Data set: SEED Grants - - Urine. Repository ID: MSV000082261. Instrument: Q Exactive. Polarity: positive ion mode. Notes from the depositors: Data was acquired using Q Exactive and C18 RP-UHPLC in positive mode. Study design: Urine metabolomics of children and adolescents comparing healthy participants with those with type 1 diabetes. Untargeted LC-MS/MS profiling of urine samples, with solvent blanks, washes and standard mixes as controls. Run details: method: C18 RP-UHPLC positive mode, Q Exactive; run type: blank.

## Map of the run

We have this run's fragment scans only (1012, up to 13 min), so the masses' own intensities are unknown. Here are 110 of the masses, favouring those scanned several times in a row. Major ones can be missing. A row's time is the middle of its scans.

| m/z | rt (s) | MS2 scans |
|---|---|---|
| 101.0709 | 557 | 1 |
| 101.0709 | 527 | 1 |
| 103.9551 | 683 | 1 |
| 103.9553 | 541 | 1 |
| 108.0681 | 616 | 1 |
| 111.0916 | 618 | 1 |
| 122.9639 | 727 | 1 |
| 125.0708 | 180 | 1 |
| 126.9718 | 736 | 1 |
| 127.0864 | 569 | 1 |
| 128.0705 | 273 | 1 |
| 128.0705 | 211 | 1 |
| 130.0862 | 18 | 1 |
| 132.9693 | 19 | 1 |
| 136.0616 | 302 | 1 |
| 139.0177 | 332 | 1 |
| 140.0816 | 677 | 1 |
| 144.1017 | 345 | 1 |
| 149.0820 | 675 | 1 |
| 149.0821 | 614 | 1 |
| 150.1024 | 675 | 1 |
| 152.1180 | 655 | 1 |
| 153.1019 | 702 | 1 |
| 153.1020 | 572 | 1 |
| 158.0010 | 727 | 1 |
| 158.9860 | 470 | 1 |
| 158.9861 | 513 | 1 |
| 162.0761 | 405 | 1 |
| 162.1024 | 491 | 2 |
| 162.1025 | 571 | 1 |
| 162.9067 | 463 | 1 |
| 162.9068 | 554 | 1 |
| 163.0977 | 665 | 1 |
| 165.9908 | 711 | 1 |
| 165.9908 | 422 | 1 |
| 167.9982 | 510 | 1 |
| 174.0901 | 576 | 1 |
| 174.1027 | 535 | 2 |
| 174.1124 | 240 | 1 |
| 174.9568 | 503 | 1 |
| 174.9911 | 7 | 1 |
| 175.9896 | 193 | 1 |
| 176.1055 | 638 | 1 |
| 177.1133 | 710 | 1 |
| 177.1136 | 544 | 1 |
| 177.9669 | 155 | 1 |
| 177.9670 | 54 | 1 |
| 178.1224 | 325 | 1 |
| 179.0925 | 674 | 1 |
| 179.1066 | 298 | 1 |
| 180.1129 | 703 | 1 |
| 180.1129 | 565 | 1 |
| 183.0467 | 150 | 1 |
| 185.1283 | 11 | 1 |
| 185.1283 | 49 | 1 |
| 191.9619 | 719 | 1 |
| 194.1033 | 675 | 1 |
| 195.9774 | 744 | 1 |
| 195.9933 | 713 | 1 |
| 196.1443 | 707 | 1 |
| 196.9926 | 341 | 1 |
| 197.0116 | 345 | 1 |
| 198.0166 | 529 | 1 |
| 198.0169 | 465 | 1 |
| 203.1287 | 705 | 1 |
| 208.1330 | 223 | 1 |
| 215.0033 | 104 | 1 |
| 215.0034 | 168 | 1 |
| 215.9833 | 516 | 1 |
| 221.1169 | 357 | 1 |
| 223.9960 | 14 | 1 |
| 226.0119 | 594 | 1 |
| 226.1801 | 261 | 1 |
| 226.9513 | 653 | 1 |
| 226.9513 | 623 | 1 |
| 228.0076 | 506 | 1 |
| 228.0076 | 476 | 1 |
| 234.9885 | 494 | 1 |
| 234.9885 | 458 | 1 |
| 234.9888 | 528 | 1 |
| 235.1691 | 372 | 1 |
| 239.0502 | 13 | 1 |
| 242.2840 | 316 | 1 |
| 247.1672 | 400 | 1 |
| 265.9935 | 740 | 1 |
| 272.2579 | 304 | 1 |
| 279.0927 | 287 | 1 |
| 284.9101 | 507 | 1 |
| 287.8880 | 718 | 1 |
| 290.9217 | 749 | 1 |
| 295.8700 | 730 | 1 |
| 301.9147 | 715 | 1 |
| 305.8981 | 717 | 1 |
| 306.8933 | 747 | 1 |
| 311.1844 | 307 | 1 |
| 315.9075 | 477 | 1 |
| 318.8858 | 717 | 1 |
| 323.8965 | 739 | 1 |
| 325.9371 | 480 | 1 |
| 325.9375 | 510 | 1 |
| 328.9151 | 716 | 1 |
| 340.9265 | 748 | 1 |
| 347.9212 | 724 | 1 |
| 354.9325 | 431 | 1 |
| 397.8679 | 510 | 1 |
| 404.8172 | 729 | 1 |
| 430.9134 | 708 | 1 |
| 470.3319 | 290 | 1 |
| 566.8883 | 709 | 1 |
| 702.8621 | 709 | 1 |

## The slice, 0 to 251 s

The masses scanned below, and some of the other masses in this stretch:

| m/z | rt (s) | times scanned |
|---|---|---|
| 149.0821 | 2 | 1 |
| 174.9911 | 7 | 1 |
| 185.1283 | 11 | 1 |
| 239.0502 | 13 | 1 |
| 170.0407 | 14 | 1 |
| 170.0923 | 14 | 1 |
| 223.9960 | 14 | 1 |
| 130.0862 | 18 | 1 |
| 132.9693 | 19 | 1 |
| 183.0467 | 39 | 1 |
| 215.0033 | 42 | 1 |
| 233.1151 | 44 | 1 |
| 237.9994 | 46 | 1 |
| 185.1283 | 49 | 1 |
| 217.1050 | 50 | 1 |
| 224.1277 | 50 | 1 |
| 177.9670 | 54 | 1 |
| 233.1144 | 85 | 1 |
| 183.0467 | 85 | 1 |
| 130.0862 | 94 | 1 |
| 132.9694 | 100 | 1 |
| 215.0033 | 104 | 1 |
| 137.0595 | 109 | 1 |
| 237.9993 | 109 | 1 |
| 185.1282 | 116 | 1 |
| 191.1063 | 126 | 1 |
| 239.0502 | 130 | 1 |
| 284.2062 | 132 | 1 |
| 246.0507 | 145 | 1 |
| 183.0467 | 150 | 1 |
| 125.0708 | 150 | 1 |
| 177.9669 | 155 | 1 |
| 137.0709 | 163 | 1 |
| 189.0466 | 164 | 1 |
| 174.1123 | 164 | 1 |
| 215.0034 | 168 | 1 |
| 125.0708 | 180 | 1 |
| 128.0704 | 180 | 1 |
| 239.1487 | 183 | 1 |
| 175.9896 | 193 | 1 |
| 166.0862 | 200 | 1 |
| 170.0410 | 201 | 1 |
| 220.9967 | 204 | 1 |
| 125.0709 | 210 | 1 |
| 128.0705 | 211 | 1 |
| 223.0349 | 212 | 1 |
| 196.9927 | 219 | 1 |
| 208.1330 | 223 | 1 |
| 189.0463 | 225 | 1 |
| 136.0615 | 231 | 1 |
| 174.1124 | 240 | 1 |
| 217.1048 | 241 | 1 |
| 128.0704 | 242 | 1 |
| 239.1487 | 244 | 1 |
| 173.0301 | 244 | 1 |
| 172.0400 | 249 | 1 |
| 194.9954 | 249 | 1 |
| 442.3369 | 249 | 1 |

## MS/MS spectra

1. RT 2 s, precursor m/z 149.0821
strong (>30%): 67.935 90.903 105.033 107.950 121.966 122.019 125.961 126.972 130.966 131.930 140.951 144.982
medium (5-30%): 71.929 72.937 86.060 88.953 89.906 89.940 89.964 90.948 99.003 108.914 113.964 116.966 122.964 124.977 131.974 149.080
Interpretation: Small ions: 86.060 C4H8NO+.

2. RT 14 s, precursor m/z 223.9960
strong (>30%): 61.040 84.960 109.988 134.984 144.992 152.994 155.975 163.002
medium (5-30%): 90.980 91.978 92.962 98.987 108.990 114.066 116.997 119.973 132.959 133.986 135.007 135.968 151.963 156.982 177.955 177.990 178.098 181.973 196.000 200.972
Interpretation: Reads as calcium adduct ion (CaC6H9O5Na+).

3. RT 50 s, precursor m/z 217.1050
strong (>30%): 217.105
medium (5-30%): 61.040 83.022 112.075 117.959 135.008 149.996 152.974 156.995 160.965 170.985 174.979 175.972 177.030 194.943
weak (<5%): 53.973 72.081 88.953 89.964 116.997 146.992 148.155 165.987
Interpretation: Small ions: 72.081 C4H10N+.

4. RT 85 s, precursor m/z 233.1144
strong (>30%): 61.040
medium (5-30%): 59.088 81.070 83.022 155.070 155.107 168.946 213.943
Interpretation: Small ions: 155.107 C9H15O2+, 81.070 C6H9+.

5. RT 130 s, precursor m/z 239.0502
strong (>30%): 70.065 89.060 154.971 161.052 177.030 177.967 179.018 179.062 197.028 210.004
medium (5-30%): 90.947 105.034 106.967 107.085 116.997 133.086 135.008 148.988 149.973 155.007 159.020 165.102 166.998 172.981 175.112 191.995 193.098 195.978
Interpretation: Small ions: 107.085 C8H11+, 70.065 C4H8N+.

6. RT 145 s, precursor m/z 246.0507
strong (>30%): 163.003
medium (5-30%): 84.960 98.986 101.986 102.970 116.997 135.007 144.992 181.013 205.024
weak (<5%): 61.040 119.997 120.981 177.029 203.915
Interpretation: Candidate ion formulas, none certain: C11H8N3O4+ 0.11.

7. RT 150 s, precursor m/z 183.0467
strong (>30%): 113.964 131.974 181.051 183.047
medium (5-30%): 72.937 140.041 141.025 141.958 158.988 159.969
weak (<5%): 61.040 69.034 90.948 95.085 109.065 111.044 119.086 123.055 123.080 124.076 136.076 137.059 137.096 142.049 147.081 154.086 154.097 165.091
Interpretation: Reads as iron adduct ion (FeC8H15O+).

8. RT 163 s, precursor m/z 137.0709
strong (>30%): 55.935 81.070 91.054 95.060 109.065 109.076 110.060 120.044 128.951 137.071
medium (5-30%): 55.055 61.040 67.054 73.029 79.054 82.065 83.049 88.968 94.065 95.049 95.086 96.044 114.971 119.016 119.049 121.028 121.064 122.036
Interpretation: Composition C7H9N2O+; not identified further.

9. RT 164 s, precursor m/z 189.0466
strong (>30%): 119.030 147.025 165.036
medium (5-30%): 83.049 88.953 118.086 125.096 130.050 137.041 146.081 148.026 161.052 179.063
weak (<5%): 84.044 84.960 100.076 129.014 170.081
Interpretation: Neutral losses: CO to 161.052. Small ions: 130.050 C5H8NO3+.

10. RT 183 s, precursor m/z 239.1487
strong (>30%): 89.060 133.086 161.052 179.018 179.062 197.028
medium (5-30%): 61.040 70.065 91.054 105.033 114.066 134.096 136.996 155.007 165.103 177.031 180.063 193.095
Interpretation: Small ions: 165.103 C9H13N2O+, 134.096 C9H12N+, 133.086 C6H13O3+, 114.066 C4H8N3O+, 89.060 C4H9O2+, 70.065 C4H8N+.

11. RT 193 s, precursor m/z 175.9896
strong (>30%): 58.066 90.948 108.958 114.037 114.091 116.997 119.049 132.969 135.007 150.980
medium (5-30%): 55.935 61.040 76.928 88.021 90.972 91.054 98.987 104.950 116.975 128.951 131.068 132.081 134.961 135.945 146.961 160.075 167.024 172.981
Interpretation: Reads as iron adduct ion (FeC6H9ONa+).

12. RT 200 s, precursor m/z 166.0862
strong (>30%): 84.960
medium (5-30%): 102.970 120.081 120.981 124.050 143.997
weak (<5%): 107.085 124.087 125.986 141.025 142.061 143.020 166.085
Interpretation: Composition C9H12NO2+; not identified further. Much of the strong signal is not assigned to this ion.

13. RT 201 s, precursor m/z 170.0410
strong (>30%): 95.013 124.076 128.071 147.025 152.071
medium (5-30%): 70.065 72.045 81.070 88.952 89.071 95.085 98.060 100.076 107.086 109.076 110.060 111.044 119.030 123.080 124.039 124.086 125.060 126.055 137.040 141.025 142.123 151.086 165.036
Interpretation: Small ions: 125.060 C7H9O2+, 98.060 C5H8NO+, 95.013 C5H3O2+, 72.045 C3H6NO+, 70.065 C4H8N+.

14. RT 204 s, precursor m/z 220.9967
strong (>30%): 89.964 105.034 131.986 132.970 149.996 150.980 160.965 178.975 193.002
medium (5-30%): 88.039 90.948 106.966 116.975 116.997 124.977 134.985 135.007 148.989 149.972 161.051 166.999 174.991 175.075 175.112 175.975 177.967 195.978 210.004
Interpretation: Neutral losses: CO to 193.002, CH3NO to 175.975, CH2O2 to 174.991. Small ions: 88.039 C3H6NO2+.

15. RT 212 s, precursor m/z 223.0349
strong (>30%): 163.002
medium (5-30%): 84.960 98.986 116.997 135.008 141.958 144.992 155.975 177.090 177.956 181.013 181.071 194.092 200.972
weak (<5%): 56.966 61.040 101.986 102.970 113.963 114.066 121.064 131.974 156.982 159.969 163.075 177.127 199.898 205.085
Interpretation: Candidate ion formulas, none certain: C9H7N2O5+ 0.12.

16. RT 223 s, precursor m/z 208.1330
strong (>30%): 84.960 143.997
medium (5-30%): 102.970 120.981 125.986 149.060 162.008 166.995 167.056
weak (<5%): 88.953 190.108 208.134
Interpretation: Ion formula probably C12H18NO2+. Much of the strong signal is not assigned to this ion.

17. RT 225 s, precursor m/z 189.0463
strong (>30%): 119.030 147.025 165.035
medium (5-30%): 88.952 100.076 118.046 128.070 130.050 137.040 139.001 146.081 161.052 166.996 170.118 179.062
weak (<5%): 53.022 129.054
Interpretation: Neutral losses: CO to 161.052. Small ions: 130.050 C5H8NO3+.

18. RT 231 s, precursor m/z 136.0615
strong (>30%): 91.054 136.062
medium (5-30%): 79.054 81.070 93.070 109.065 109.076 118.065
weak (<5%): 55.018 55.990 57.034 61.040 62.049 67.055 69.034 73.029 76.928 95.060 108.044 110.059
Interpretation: Ion formula probably C5H6N5+.

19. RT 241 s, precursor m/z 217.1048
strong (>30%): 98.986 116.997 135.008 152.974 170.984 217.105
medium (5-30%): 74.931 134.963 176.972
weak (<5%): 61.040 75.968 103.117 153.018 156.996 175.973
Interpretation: Likely inorganic or metal-containing ion. A better scan would help confirm this.

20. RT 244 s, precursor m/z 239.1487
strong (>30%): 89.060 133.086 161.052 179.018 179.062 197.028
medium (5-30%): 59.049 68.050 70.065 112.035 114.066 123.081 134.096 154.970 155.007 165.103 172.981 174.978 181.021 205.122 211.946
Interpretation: C10H23O6+; most likely C10H22O6 as [M+H]+. No structure assigned. Much of the strong signal is not assigned to this ion.

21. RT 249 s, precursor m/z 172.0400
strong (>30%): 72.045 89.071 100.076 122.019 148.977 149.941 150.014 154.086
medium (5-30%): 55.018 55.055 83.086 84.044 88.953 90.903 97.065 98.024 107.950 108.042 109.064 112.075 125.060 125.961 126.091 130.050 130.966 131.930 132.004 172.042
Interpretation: Small ions: 97.065 C6H9O+.

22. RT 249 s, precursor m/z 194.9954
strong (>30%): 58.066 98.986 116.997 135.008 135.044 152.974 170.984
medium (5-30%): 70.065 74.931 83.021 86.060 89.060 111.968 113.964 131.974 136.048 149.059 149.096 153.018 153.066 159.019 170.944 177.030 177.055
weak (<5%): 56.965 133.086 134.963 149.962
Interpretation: Reads as calcium adduct ion (CaC2H8N4O2Cl+).

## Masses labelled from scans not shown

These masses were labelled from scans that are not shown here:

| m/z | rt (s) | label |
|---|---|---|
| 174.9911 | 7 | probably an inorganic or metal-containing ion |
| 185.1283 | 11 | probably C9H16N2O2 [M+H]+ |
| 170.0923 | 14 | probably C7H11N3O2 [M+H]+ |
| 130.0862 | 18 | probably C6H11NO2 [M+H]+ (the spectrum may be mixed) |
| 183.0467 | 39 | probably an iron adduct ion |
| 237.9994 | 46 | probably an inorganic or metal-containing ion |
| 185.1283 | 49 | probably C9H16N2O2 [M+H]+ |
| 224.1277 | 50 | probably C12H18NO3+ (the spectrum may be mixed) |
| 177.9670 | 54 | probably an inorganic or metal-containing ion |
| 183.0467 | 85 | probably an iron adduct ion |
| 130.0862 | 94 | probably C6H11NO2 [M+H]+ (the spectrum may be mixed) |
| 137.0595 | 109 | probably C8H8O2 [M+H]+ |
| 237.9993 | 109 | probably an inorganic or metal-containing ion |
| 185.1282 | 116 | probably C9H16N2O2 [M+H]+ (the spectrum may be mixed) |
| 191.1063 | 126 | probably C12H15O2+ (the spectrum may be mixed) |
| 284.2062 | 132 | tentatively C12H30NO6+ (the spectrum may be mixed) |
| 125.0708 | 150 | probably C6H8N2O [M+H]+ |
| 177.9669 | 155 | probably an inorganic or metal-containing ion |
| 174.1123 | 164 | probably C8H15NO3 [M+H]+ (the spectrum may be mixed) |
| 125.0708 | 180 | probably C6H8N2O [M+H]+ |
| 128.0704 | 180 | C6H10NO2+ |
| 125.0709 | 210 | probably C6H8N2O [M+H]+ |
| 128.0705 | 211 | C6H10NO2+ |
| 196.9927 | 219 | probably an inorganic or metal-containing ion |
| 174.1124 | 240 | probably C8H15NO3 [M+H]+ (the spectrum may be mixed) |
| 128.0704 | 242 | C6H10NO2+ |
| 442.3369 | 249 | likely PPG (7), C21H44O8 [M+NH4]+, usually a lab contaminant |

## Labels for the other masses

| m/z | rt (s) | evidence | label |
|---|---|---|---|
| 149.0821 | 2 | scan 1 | unassigned |
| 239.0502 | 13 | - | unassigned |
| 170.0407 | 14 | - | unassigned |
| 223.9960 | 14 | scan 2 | probably a calcium adduct ion |
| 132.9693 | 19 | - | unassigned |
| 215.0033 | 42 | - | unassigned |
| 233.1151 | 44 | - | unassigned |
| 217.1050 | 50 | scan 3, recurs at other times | unassigned (perhaps background, or a peak's tail) |
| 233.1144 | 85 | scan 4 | unassigned |
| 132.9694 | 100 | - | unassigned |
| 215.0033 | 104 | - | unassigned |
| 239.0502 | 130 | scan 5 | unassigned |
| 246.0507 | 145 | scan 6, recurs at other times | unassigned (perhaps background, or a peak's tail) |
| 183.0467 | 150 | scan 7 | probably an iron adduct ion |
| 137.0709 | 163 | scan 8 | probably C7H9N2O+ |
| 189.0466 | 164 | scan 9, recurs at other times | unassigned (perhaps background, or a peak's tail) |
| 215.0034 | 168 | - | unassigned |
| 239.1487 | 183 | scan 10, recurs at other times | unassigned (perhaps background, or a peak's tail) |
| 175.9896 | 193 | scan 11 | probably an iron adduct ion |
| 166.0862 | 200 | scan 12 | probably C9H12NO2+ (the spectrum may be mixed) |
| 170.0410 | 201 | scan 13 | unassigned |
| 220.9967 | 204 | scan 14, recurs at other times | unassigned (perhaps background, or a peak's tail) |
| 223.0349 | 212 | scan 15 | unassigned |
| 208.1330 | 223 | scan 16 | tentatively C12H18NO2+ (the spectrum may be mixed) |
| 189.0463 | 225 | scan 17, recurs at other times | unassigned (perhaps background, or a peak's tail) |
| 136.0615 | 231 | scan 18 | tentatively C5H6N5+ |
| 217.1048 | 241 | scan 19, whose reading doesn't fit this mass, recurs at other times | unassigned (perhaps background, or a peak's tail) |
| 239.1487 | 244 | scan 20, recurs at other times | probably C10H22O6 [M+H]+ (the spectrum may be mixed) (perhaps background, or a peak's tail) |
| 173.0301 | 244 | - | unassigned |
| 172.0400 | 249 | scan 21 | unassigned |
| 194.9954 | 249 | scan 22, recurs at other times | probably a calcium adduct ion (perhaps background, or a peak's tail) |